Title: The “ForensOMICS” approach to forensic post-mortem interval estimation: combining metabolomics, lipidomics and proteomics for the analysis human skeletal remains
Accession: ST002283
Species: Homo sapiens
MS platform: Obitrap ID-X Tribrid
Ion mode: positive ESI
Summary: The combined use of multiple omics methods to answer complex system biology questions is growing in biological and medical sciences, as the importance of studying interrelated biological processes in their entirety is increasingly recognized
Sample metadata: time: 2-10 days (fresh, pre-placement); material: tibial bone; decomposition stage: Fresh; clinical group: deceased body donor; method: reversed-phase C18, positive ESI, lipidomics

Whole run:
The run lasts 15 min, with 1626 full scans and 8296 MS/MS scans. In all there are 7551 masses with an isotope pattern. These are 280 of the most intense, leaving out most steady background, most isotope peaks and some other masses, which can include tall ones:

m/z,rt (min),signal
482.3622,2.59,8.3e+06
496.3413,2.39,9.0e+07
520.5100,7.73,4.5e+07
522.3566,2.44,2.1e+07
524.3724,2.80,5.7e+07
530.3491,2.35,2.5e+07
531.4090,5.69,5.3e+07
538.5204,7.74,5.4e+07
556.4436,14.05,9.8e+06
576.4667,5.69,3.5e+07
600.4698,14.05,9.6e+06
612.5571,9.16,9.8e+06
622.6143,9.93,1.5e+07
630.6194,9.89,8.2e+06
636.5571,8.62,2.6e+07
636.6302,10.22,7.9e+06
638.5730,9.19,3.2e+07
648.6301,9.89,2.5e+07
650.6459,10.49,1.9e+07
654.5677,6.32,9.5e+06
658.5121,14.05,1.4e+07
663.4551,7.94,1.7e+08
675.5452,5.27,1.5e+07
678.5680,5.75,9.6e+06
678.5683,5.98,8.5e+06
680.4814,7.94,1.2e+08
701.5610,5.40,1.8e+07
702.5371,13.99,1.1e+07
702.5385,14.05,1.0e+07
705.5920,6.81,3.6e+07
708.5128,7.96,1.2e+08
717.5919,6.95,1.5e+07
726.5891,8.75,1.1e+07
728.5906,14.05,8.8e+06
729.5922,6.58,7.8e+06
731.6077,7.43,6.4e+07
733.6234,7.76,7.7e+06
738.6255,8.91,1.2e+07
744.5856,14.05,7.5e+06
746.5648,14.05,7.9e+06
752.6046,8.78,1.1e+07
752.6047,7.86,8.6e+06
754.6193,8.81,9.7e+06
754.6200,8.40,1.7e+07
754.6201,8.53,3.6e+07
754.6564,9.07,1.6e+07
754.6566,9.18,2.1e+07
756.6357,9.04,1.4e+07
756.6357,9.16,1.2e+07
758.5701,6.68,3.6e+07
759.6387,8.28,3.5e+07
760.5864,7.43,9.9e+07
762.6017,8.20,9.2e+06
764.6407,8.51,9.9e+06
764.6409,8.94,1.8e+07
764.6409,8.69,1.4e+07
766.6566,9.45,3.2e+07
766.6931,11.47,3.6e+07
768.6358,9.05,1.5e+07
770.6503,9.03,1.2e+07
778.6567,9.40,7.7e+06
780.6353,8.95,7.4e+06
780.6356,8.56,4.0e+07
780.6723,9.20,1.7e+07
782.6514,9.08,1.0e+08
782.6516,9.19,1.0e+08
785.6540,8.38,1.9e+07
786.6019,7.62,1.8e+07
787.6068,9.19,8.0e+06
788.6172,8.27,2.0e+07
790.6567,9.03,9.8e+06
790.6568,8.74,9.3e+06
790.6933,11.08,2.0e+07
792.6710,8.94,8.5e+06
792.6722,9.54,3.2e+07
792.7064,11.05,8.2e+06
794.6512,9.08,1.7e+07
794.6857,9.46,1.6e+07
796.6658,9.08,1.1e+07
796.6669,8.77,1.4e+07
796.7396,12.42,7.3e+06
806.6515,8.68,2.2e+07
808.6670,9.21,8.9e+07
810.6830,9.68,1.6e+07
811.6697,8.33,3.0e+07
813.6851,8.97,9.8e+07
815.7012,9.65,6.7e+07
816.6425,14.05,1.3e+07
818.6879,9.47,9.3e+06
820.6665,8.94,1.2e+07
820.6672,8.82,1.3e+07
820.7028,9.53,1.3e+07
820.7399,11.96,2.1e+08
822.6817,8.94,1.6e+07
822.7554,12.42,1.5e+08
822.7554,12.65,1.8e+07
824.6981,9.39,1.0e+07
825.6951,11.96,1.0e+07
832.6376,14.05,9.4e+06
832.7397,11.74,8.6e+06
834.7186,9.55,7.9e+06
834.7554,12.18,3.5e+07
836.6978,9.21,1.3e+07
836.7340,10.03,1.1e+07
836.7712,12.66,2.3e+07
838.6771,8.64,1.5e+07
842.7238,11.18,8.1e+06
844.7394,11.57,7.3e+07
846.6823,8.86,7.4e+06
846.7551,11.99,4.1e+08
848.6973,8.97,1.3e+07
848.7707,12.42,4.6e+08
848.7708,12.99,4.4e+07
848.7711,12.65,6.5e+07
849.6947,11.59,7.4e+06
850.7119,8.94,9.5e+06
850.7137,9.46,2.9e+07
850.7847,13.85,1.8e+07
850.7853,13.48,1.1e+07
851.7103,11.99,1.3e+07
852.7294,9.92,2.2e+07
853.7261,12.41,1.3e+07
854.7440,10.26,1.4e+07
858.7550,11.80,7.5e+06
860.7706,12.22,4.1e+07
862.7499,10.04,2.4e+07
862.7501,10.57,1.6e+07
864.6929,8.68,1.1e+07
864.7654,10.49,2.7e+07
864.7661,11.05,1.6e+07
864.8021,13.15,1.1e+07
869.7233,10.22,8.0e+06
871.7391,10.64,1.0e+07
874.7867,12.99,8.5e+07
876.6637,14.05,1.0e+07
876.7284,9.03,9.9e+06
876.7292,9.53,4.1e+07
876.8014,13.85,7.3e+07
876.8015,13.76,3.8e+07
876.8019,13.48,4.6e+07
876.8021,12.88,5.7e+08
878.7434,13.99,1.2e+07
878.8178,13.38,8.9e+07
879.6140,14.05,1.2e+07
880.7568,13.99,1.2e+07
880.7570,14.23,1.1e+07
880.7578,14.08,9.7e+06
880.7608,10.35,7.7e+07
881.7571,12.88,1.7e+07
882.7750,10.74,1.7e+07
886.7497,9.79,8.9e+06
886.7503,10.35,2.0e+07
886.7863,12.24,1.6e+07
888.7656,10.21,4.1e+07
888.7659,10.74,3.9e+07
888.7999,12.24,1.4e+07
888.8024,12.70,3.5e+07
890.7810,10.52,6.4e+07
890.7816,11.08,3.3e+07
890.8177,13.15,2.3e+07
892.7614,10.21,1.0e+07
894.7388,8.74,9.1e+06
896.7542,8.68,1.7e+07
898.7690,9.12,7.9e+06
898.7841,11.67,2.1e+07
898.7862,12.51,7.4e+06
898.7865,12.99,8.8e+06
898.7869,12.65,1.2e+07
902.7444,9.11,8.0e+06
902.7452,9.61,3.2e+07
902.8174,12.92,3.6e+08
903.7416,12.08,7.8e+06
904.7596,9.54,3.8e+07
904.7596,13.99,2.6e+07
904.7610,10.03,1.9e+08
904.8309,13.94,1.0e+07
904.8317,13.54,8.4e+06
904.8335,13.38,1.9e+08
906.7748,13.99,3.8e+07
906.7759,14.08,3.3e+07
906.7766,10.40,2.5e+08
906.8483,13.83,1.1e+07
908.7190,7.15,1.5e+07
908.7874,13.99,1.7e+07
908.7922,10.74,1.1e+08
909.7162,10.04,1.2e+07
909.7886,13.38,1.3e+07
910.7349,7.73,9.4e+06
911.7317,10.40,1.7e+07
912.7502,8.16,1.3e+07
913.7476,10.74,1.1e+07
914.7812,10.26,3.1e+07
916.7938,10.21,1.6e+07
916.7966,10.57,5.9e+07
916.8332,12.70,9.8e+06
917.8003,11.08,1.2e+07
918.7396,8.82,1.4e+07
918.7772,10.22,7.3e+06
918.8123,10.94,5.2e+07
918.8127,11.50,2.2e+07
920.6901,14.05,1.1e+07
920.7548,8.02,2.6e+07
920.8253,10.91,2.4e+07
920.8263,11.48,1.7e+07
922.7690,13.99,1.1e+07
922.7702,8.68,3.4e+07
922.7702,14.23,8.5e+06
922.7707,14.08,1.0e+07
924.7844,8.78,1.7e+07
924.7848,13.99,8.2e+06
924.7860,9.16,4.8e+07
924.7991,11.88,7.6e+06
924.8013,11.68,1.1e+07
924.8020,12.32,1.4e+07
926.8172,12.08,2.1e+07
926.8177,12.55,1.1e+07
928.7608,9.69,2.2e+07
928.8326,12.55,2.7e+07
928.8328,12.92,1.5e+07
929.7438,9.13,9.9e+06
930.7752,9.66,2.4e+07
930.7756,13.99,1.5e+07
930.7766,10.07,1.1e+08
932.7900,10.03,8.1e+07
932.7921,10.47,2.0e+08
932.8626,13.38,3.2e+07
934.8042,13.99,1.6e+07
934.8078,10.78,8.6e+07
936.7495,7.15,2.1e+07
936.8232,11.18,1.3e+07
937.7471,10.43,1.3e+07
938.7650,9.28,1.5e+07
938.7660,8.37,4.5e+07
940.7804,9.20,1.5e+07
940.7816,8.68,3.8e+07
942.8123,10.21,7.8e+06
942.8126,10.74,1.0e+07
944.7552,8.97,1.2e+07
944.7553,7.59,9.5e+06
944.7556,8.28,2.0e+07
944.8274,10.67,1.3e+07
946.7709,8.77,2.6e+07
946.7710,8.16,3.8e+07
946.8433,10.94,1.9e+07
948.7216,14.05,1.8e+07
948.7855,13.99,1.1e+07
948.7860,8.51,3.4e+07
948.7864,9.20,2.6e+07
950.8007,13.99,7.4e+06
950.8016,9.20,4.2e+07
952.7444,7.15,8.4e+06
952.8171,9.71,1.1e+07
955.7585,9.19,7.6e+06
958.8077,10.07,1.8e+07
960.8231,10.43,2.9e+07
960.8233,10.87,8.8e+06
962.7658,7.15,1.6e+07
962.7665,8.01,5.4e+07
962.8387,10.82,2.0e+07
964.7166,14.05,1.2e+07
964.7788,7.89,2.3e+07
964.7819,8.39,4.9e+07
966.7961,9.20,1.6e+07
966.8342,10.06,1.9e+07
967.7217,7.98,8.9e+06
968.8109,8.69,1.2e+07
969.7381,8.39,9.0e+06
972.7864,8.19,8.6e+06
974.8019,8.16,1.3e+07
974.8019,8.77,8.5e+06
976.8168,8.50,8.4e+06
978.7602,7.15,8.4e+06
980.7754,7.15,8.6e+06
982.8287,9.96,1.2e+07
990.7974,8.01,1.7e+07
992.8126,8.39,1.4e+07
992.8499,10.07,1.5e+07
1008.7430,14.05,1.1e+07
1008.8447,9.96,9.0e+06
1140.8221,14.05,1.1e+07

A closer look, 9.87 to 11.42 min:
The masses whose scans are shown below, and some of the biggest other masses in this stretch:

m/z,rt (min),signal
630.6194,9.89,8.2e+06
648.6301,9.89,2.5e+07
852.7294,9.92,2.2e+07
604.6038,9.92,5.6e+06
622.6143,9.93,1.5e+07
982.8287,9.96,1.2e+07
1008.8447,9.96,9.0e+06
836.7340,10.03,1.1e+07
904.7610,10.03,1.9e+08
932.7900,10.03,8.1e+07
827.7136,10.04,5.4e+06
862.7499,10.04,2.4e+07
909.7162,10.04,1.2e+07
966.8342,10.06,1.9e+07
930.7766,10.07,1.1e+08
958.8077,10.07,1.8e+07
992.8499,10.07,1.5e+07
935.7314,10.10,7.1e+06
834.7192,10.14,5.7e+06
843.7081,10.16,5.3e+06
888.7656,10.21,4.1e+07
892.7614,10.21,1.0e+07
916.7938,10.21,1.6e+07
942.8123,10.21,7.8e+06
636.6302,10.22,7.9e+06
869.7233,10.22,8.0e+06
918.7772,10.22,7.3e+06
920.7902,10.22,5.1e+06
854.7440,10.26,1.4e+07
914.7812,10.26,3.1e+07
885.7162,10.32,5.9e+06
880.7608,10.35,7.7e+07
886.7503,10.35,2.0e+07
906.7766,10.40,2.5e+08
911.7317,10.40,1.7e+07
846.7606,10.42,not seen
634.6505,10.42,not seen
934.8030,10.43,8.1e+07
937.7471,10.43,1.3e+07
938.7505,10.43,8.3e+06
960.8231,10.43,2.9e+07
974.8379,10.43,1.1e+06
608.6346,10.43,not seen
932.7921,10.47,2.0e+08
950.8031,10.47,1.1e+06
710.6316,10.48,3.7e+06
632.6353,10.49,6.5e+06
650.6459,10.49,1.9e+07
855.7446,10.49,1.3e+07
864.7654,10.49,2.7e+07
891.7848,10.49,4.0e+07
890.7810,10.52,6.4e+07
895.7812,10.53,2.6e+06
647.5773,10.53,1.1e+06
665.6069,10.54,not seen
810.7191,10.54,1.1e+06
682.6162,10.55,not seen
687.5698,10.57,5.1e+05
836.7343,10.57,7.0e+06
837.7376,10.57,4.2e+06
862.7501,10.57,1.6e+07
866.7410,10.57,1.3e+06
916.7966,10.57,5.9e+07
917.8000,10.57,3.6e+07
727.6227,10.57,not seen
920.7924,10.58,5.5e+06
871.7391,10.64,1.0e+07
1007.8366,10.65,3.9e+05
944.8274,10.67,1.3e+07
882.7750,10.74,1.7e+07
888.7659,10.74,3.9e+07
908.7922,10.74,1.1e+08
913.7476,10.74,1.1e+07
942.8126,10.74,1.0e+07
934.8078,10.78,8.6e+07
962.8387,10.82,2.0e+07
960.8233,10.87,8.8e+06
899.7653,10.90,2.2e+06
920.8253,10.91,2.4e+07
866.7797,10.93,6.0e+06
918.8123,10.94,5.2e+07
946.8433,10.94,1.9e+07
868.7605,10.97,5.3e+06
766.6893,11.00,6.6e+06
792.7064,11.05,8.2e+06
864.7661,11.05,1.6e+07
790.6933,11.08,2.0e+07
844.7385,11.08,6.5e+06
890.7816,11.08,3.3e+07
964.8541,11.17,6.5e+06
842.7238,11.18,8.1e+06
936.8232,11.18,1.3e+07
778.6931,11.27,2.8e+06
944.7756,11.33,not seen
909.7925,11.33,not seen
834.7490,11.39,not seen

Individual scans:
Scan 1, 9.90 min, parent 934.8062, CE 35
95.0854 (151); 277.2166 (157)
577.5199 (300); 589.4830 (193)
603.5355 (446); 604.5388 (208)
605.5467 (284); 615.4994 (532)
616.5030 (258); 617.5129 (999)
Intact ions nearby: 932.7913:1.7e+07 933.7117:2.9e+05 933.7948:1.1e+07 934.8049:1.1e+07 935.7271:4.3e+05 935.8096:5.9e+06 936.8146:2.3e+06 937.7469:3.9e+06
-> Tentative composition C57H108NO8+.
Peak formulas, by exact mass:
95.0854 C7H11+
277.2166 C18H29O2+
577.5199 C37H69O4+
589.4830 C37H65O5+
603.5355 C39H71O4+
617.5129 C39H69O5+

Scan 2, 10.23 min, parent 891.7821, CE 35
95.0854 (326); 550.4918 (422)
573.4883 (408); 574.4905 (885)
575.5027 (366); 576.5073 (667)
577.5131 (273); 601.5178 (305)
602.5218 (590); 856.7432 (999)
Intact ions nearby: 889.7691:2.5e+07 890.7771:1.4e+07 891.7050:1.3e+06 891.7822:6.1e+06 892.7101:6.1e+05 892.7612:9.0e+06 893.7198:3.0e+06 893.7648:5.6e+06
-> Tentative composition C55H104NO7+. What was isolated is the M+1 isotope of that ion.

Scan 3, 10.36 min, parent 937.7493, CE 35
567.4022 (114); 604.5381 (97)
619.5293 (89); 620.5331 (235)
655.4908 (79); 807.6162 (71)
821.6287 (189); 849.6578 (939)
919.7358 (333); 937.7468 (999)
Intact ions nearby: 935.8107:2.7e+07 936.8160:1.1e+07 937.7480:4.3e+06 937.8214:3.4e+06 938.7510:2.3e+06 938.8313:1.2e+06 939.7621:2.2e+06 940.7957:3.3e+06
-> Tentative composition C57H102NaO8+.
Peak formulas, by exact mass:
567.4022 C34H56NaO5+
821.6287 C50H86NaO7+ loss of C7H16O
849.6578 C52H90NaO7+ loss of C5H12O
919.7358 C57H100NaO7+ loss of H2O
937.7468 C57H102NaO8+ precursor

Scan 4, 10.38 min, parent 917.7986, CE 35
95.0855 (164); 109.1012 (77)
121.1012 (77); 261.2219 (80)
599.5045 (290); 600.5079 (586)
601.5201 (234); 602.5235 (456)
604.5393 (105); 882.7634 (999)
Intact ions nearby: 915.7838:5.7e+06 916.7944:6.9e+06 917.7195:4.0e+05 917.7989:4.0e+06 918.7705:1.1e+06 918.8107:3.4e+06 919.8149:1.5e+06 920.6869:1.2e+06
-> Tentative composition C57H106NO7+.

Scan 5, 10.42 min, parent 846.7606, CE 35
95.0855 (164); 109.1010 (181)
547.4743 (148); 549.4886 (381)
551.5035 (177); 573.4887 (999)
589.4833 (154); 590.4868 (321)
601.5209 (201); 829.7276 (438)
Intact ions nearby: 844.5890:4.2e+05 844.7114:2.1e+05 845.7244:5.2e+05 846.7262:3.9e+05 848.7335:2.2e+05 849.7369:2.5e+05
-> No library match. No confident formula. Small ions: 109.1010 C8H13+, 95.0855 C7H11+.

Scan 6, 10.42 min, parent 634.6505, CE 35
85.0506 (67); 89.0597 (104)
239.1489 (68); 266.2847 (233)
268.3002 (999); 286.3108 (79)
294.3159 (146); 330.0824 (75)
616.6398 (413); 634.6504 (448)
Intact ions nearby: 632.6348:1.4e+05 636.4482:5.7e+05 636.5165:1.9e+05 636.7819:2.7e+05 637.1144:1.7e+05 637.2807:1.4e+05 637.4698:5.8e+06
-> Likely formula C42H83NO2 ([M+H]+, ion C42H84NO2+). (p = 0.91).
Peak formulas, by exact mass:
266.2847 C18H36N+
268.3002 C18H38N+
286.3108 C18H40NO+
294.3159 C20H40N+
616.6398 C42H82NO+ loss of H2O
634.6504 C42H84NO2+ precursor

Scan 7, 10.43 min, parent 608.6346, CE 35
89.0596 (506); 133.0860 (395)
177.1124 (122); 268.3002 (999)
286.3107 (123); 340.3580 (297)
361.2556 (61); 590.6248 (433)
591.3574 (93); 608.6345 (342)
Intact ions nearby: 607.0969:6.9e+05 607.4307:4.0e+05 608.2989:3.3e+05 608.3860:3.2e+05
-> Likely formula C40H81NO2 ([M+H]+, ion C40H82NO2+). (p = 0.92).
Ranked candidates for C40H81NO2 [M+H]+:
N-[(2S,3R)-3-hydroxyoctadecan-2-yl]docosanamide, CCCCCCCCCCCCCCCCCCCCCC(=O)NC(C)C(O)CCCCCCCCCCCCCCC, p=0.17
something else, p=0.83
Peak formulas, by exact mass:
268.3002 C18H38N+
286.3107 C18H40NO+
340.3580 C22H46NO+
590.6248 C40H80NO+ loss of H2O
608.6345 C40H82NO2+ precursor

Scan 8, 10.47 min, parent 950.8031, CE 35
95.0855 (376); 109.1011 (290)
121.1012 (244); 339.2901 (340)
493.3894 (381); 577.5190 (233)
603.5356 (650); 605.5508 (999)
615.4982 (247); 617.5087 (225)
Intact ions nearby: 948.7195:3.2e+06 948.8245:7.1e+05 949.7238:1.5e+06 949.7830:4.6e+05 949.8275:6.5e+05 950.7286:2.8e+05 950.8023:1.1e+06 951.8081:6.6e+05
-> Tentative composition C57H108NO9+. Another ion of the same compound would help confirm this. (p = 0.74).
Peak formulas, by exact mass:
95.0855 C7H11+
109.1011 C8H13+
339.2901 C21H39O3+
493.3894 C30H53O5+
577.5190 C37H69O4+
603.5356 C39H71O4+
605.5508 C39H73O4+

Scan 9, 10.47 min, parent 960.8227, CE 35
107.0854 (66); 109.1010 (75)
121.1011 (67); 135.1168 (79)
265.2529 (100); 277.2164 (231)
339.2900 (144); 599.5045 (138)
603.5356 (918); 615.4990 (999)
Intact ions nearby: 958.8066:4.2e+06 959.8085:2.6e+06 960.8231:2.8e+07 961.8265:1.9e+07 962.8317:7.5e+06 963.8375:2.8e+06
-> Tentative composition C59H110NO8+.
Peak formulas, by exact mass:
107.0854 C8H11+
109.1010 C8H13+
265.2529 C18H33O+
277.2164 C18H29O2+
339.2900 C21H39O3+
599.5045 C39H67O4+
603.5356 C39H71O4+
615.4990 C39H67O5+

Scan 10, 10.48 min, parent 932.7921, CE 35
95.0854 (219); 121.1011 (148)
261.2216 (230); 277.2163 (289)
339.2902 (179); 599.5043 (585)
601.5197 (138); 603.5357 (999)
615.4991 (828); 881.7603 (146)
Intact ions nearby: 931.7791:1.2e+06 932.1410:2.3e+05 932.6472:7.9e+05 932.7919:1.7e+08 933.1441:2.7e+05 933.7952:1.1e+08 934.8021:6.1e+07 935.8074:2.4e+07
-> Likely formula C57H102O8 ([M+NH4]+, ion C57H106NO8+). (p = 0.96). Class: Glycerolipids.
Peak formulas, by exact mass:
95.0854 C7H11+
261.2216 C18H29O+
277.2163 C18H29O2+
339.2902 C21H39O3+
599.5043 C39H67O4+
601.5197 C39H69O4+
603.5357 C39H71O4+
615.4991 C39H67O5+

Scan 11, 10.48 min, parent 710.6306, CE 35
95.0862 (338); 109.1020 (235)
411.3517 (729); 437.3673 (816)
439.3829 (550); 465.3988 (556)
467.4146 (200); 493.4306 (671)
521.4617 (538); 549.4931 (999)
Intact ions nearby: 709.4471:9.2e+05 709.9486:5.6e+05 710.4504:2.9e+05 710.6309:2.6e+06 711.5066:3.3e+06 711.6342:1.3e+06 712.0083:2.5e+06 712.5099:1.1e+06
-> Ion formula C43H84NO6+; adduct and structure open. This scan alone may not settle the call.

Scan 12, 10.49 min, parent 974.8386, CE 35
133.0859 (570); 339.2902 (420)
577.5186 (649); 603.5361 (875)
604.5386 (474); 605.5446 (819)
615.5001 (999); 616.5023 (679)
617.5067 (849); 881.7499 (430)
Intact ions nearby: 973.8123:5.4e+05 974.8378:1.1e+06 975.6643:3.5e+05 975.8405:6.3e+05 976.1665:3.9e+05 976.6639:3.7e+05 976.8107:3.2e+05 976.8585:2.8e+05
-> Likely formula C60H108O8 ([M+NH4]+, ion C60H112NO8+). (p = 1.00).
Ranked candidates for C60H108O8 [M+NH4]+:
Anhydrosorbitol trioleate, CCCCCCCCC=CCCCCCCCC(=O)OCC(OC(=O)CCCCCCCC=CCCCCCCCC)C1OCC(O)C1OC(=O)CCCCCCCC=CCCCCCCCC, p=0.47
CCCCCCCCC=CCCCCCCCC(=O)OCC(O)C1OCC(OC(=O)CCCCCCCC=CCCCCCCCC)C1OC(=O)CCCCCCCC=CCCCCCCCC, p=0.06
CCCCCCCCC=CCCCCCCCC(=O)OC(CO)C1OCC(OC(=O)CCCCCCCC=CCCCCCCCC)C1OC(=O)CCCCCCCC=CCCCCCCCC, p=0.04
something else, p=0.43
Peak formulas, by exact mass:
339.2902 C21H39O3+
577.5186 C37H69O4+
603.5361 C39H71O4+
615.5001 C39H67O5+

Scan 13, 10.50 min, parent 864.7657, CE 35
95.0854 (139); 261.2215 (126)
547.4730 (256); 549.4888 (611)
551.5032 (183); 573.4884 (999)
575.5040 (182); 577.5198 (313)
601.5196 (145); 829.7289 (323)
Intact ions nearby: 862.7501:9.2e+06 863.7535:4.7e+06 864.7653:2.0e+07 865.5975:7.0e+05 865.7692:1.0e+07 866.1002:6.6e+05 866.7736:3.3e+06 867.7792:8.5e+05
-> Ion formula C53H102NO7+; adduct and structure open. (p = 0.96). Class: Glycerolipids.
Peak formulas, by exact mass:
95.0854 C7H11+
261.2215 C18H29O+
547.4730 C35H63O4+
549.4888 C35H65O4+
551.5032 C35H67O4+
575.5040 C37H67O4+
577.5198 C37H69O4+
829.7289 C53H97O6+ loss of H2O + NH3

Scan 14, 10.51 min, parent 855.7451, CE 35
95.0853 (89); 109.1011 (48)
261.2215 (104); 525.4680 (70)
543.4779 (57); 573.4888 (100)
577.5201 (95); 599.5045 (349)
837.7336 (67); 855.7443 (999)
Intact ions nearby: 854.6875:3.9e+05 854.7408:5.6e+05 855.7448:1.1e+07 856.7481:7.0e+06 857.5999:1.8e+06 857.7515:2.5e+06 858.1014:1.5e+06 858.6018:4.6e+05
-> Likely formula C55H98O6 ([M+H]+, ion C55H99O6+). (p = 0.84). Class: Glycerolipids.
Peak formulas, by exact mass:
95.0853 C7H11+
109.1011 C8H13+
261.2215 C18H29O+
525.4680 C36H61O2+
543.4779 C36H63O3+
573.4888 C37H65O4+
577.5201 C37H69O4+
599.5045 C39H67O4+
837.7336 C55H97O5+ loss of H2O
855.7443 C55H99O6+ precursor

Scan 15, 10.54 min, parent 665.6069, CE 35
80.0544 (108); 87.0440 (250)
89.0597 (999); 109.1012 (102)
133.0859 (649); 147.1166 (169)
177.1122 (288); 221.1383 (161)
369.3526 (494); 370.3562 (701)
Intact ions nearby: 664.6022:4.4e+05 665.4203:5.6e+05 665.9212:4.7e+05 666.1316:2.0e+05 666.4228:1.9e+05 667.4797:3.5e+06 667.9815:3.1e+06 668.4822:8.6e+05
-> Probably CE 18:3, C45H74O2, as [M+NH4]+. What was isolated is the M+1 isotope of that ion. (p = 0.70)

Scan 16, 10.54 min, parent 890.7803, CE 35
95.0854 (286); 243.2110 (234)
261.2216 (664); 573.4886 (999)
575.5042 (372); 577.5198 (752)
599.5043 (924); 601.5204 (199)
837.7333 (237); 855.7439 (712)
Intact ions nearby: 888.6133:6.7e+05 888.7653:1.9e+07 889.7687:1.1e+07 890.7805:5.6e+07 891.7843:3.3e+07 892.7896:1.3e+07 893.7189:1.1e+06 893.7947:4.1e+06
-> Likely formula C55H100O7 ([M+NH4]+, ion C55H104NO7+). (p = 0.96). Class: Glycerolipids.
Peak formulas, by exact mass:
95.0854 C7H11+
243.2110 C18H27+
261.2216 C18H29O+
573.4886 C37H65O4+
575.5042 C37H67O4+
577.5198 C37H69O4+
601.5204 C39H69O4+
837.7333 C55H97O5+ loss of 2 H2O + NH3
855.7439 C55H99O6+ loss of H2O + NH3

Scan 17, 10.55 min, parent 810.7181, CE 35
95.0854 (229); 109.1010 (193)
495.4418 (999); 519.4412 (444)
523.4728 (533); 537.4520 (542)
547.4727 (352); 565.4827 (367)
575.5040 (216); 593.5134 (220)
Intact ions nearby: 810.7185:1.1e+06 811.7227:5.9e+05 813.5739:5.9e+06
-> Tentative composition C49H96NO7+.
Peak formulas, by exact mass:
95.0854 C7H11+
109.1010 C8H13+
495.4418 C31H59O4+
523.4728 C33H63O4+
537.4520 C33H61O5+
565.4827 C35H65O5+
593.5134 C37H69O5+

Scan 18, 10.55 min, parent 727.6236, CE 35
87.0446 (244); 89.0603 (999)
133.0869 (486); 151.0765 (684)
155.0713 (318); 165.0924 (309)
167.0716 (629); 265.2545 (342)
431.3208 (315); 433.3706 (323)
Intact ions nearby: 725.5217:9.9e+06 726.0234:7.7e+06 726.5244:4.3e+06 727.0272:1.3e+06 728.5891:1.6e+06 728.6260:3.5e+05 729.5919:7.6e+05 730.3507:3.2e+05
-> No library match. No confident formula. Small ions: 89.0603 C4H9O2+, 87.0446 C4H7O2+.

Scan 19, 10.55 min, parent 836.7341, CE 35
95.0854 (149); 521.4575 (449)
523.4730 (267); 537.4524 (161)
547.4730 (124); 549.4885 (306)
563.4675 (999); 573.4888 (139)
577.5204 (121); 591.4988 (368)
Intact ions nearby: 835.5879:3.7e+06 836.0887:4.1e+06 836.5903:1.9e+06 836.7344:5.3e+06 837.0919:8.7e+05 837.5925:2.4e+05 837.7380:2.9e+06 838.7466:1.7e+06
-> Tentative composition C51H98NO7+. The spectrum may be mixed.
Peak formulas, by exact mass:
95.0854 C7H11+
521.4575 C33H61O4+
523.4730 C33H63O4+
537.4524 C33H61O5+
547.4730 C35H63O4+
549.4885 C35H65O4+
563.4675 C35H63O5+
577.5204 C37H69O4+
591.4988 C37H67O5+

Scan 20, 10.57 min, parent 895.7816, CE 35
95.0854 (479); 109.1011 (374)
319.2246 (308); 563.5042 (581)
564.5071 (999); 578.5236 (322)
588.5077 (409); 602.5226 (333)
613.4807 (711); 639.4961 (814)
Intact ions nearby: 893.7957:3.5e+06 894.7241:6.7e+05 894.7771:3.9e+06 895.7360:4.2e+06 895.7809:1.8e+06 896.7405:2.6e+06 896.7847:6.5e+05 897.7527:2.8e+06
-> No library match. No confident formula. Small ions: 109.1011 C8H13+, 95.0854 C7H11+. The spectrum may be mixed.

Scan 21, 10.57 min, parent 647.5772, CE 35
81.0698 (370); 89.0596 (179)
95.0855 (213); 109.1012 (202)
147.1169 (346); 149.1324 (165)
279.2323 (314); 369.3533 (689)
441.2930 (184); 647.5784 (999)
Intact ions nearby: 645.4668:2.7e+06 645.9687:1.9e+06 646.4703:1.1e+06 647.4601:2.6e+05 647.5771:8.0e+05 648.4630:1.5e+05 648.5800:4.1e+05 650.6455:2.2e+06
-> A weak lead: CE 18:3, C45H74O2, [M+H]+. (p = 0.55).
Peak formulas, by exact mass:
81.0698 C6H9+
95.0855 C7H11+
109.1012 C8H13+
147.1169 C11H15+
149.1324 C11H17+
279.2323 C18H31O2+
369.3533 C27H45+
647.5784 C45H75O2+ precursor

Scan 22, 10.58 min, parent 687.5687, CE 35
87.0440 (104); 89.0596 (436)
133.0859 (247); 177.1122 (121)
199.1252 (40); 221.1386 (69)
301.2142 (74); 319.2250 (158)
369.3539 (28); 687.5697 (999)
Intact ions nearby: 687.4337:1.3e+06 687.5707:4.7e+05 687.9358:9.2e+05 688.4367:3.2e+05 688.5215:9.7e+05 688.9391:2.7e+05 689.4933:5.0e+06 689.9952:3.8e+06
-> Tentative composition C45H76NaO3+. (p = 0.53) The spectrum may be mixed.
Peak formulas, by exact mass:
87.0440 C4H7O2+
301.2142 C18H30NaO2+
319.2250 C18H32NaO3+
687.5697 C45H76NaO3+ precursor

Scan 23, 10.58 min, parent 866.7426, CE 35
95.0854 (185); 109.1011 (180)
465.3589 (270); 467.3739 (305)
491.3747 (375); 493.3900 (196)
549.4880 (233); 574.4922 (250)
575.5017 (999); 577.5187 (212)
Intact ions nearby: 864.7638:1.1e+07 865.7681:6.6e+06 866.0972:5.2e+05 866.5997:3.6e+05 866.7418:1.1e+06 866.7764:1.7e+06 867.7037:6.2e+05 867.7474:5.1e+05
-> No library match. No confident formula. Small ions: 109.1011 C8H13+, 95.0854 C7H11+. The spectrum may be mixed.

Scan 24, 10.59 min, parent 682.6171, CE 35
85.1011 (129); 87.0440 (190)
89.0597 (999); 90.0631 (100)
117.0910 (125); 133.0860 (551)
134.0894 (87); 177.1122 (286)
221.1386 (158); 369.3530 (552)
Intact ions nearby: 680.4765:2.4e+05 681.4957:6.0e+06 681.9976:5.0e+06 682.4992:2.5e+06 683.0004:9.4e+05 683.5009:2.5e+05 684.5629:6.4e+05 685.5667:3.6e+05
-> Probably CE 18:2;O, C45H76O3, as [M+NH4]+. (p = 0.72).
Peak formulas, by exact mass:
85.1011 C6H13+
87.0440 C4H7O2+
117.0910 C6H13O2+
369.3530 C27H45+

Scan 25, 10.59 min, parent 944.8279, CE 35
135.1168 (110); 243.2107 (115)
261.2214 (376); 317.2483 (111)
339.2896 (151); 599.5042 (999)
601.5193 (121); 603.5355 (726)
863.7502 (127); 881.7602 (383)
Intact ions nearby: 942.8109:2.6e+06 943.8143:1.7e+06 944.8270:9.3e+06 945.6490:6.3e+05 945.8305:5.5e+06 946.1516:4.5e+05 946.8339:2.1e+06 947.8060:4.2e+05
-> Likely formula C59H106O7 ([M+NH4]+, ion C59H110NO7+). (p = 0.92). Class: Glycerolipids.
Peak formulas, by exact mass:
243.2107 C18H27+
261.2214 C18H29O+
317.2483 C21H33O2+
339.2896 C21H39O3+
599.5042 C39H67O4+
601.5193 C39H69O4+
603.5355 C39H71O4+
863.7502 C57H99O5+
881.7602 C57H101O6+

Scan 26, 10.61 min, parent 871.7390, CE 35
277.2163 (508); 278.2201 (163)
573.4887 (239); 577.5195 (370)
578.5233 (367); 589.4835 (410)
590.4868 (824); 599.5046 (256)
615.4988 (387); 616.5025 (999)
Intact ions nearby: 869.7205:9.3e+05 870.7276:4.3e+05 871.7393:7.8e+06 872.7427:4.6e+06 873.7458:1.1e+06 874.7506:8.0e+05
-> Tentative composition C55H99O7+. (p = 0.89).
Peak formulas, by exact mass:
277.2163 C18H29O2+
573.4887 C37H65O4+
577.5195 C37H69O4+
589.4835 C37H65O5+
599.5046 C39H67O4+
615.4988 C39H67O5+

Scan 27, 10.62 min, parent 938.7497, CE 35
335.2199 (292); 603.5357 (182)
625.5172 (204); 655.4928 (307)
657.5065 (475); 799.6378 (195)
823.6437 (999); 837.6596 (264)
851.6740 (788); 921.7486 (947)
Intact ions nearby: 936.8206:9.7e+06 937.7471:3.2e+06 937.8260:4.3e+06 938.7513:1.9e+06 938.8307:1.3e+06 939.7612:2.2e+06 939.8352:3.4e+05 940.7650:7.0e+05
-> Tentative composition C57H102NaO8+.

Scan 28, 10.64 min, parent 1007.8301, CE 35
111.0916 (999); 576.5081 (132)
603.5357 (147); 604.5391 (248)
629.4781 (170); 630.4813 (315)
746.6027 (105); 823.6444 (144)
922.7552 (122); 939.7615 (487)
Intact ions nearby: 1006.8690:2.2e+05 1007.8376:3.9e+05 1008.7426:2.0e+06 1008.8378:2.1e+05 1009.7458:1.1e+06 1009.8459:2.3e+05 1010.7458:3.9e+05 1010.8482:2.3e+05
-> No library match. No confident formula. Small ions: 111.0916 C6H11N2+.

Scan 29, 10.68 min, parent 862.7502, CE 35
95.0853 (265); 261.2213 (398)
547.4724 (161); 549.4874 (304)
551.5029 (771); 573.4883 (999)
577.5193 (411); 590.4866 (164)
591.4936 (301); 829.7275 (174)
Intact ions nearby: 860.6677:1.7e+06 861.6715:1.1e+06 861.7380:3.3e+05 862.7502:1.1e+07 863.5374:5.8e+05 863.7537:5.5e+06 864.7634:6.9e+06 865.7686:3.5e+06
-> Tentative composition C53H100NO7+.
Peak formulas, by exact mass:
95.0853 C7H11+
261.2213 C18H29O+
547.4724 C35H63O4+
549.4874 C35H65O4+
551.5029 C35H67O4+
573.4883 C37H65O4+
577.5193 C37H69O4+

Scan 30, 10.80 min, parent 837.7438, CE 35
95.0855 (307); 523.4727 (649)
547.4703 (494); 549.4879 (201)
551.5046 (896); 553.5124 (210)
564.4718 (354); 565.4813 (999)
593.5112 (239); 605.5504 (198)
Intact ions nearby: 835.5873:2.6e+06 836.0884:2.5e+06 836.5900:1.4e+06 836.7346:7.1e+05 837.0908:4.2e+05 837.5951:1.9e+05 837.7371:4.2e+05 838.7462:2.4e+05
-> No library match. No confident formula. Small ions: 95.0855 C7H11+.

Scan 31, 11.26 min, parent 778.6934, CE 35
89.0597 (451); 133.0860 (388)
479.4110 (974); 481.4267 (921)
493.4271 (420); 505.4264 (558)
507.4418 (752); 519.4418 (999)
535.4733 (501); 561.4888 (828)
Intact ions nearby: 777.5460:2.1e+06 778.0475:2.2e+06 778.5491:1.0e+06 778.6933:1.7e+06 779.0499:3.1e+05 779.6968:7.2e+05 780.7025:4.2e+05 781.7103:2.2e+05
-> Likely formula C48H88O6 ([M+NH4]+, ion C48H92NO6+). (p = 0.97). Class: Glycerolipids.
Peak formulas, by exact mass:
479.4110 C30H55O4+
481.4267 C30H57O4+
493.4271 C31H57O4+
505.4264 C32H57O4+
507.4418 C32H59O4+
519.4418 C33H59O4+
535.4733 C34H63O4+
561.4888 C36H65O4+

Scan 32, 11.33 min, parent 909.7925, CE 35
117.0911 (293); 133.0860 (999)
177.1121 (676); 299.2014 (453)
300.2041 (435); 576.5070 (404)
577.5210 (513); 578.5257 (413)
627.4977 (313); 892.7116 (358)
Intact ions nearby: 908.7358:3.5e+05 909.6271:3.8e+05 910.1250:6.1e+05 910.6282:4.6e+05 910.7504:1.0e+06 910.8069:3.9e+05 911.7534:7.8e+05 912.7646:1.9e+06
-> Tentative composition C59H105O6+.
Peak formulas, by exact mass:
117.0911 C6H13O2+
299.2014 C20H27O2+
577.5210 C37H69O4+
627.4977 C40H67O5+

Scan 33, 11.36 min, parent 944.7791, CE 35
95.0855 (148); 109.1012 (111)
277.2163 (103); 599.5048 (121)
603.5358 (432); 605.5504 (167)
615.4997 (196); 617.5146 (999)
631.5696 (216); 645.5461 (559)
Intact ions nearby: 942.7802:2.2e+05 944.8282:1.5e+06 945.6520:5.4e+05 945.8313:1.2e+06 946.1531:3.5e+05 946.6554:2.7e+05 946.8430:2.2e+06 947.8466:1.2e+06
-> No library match. No confident formula. Small ions: 109.1012 C8H13+, 95.0855 C7H11+.

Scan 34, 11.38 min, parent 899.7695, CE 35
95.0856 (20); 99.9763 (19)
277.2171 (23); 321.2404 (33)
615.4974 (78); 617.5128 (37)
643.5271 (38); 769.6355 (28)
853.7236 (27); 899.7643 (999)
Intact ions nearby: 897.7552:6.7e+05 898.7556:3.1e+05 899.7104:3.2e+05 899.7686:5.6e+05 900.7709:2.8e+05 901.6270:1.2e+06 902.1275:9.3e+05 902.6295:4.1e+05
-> Tentative composition C57H103O7+. Another ion of the same compound would help confirm this. (p = 0.84).
Peak formulas, by exact mass:
95.0856 C7H11+
277.2171 C18H29O2+
615.4974 C39H67O5+
617.5128 C39H69O5+
643.5271 C41H71O5+
769.6355 C49H85O6+ loss of C8H18O
899.7643 C57H103O7+ precursor

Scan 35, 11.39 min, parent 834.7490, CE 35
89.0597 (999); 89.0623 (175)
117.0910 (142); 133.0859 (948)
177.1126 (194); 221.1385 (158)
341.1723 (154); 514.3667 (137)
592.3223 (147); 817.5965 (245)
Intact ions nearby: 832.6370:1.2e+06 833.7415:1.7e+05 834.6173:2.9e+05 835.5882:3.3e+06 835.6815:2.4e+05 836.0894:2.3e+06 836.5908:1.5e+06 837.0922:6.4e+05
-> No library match. No confident formula. Small ions: 117.0910 C6H13O2+, 89.0597 C4H9O2+.

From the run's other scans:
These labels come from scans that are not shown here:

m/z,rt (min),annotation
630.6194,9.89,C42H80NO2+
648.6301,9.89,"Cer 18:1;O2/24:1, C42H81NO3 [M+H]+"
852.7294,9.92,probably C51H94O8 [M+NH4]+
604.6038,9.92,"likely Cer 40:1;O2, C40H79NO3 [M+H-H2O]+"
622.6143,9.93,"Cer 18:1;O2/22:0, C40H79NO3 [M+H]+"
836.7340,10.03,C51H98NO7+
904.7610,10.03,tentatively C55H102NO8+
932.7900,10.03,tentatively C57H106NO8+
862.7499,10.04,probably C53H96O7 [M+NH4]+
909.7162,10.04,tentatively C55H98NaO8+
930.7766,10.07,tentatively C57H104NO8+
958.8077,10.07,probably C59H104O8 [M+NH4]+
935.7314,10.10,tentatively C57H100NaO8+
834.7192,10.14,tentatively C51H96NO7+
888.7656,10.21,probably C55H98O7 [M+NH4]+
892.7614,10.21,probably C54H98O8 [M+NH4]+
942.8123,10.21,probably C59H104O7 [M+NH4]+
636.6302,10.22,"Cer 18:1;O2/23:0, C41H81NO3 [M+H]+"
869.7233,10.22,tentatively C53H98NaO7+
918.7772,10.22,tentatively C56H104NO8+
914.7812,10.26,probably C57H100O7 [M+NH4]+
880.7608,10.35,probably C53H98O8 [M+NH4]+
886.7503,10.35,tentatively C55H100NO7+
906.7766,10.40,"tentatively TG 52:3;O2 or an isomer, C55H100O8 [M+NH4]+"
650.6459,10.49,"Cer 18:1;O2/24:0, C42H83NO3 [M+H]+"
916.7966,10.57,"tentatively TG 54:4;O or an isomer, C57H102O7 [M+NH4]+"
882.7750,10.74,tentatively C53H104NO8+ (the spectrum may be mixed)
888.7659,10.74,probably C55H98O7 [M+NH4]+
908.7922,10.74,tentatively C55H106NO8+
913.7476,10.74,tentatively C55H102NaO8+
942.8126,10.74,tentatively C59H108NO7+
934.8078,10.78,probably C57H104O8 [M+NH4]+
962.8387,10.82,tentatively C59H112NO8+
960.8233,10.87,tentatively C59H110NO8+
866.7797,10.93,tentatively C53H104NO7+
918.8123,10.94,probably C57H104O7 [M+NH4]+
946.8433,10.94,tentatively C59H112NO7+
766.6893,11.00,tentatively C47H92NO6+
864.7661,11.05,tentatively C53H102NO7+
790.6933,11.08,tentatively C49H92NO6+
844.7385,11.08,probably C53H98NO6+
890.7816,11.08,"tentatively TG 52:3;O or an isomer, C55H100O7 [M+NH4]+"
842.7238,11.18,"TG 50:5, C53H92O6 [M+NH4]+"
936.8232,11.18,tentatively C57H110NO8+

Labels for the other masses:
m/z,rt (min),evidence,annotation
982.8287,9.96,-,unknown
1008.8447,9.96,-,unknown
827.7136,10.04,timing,probably [M+H-H2O]+ of the molecule that gives 862.7499 (C53H96O7)
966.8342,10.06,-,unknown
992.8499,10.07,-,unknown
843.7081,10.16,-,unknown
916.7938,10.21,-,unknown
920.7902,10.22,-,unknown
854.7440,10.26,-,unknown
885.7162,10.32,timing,probably [M+Na]+ of the molecule that gives 880.7608 (C53H98O8)
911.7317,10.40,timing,probably [M+Na]+ of the molecule that gives 906.7766 (tentatively TG 52:3;O2 or an isomer)
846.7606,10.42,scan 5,unknown
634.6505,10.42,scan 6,"probably C42H83NO2 [M+H]+ (not in the survey scan, so doubtful)"
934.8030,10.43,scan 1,tentatively C57H108NO8+
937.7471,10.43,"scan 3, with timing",probably [M+Na]+ of the molecule that gives 932.7921 (C57H102O8)
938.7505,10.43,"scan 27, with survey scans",probably an isotope peak of 937.7471
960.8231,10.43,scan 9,tentatively C59H110NO8+
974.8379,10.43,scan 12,probably C60H108O8 [M+NH4]+
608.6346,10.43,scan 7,"probably C40H81NO2 [M+H]+ (not in the survey scan, so doubtful)"
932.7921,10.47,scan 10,probably C57H102O8 [M+NH4]+
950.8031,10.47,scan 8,tentatively C57H108NO9+
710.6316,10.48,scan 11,probably C43H84NO6+
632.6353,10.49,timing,probably [M+H-H2O]+ of the molecule that gives 650.6459 (Cer 18:1;O2/24:0)
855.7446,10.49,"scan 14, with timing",probably [M+H-H2O]+ of the molecule that gives 890.7810 (C55H100O7)
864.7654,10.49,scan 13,C53H102NO7+
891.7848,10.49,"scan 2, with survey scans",probably an isotope peak of 890.7810
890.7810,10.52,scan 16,probably C55H100O7 [M+NH4]+
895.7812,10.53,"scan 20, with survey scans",probably an isotope peak of 894.7772
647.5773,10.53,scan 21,"tentatively CE 18:3, C45H74O2 [M+H]+"
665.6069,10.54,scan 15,"perhaps an isotope peak of C45H78NO2+ (not in the survey scan, so doubtful)"
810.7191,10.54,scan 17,tentatively C49H96NO7+
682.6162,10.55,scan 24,"likely CE 18:2;O, C45H76O3 [M+NH4]+ (not in the survey scan, so doubtful)"
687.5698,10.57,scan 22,tentatively C45H76NaO3+ (the spectrum may be mixed)
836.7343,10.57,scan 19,tentatively C51H98NO7+ (the spectrum may be mixed)
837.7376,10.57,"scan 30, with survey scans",probably an isotope peak of 836.7343
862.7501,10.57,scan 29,tentatively C53H100NO7+
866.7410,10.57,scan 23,unknown
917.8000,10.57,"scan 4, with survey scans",probably an isotope peak of 916.7966
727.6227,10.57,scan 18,unknown
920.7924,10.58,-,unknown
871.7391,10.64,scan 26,tentatively C55H99O7+
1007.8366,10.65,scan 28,unknown
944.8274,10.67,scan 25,probably C59H106O7 [M+NH4]+
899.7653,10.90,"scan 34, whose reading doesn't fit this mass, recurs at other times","unknown (perhaps background, or a peak's tail)"
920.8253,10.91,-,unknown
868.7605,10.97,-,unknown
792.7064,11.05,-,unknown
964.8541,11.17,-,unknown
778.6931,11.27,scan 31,probably C48H88O6 [M+NH4]+
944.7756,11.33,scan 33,unknown
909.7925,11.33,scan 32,"tentatively C59H105O6+ (not in the survey scan, so doubtful)"
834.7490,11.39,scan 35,unknown

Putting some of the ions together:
- At 10.04 min, 2 masses probably come from one molecule, C53H96O7: 862.7499 [M+NH4]+ and 827.7136 [M+H-H2O]+.
- At 10.35 min, 2 masses probably come from one molecule, C53H98O8: 880.7608 [M+NH4]+ and 885.7162 [M+Na]+.
- At 10.40 min, 2 masses probably come from one molecule, tentatively TG 52:3;O2 or an isomer (C55H100O8): 906.7766 [M+NH4]+ and 911.7317 [M+Na]+.
- At 10.47 min, 2 masses probably come from one molecule, C57H102O8: 932.7921 [M+NH4]+ and 937.7471 [M+Na]+.
- At 10.49 min, 2 masses probably come from one molecule, Cer 18:1;O2/24:0 (C42H83NO3): 650.6459 [M+H]+ and 632.6353 [M+H-H2O]+.
- At 10.52 min, 2 masses probably come from one molecule, C55H100O7: 890.7810 [M+NH4]+ and 855.7446 [M+H-H2O]+.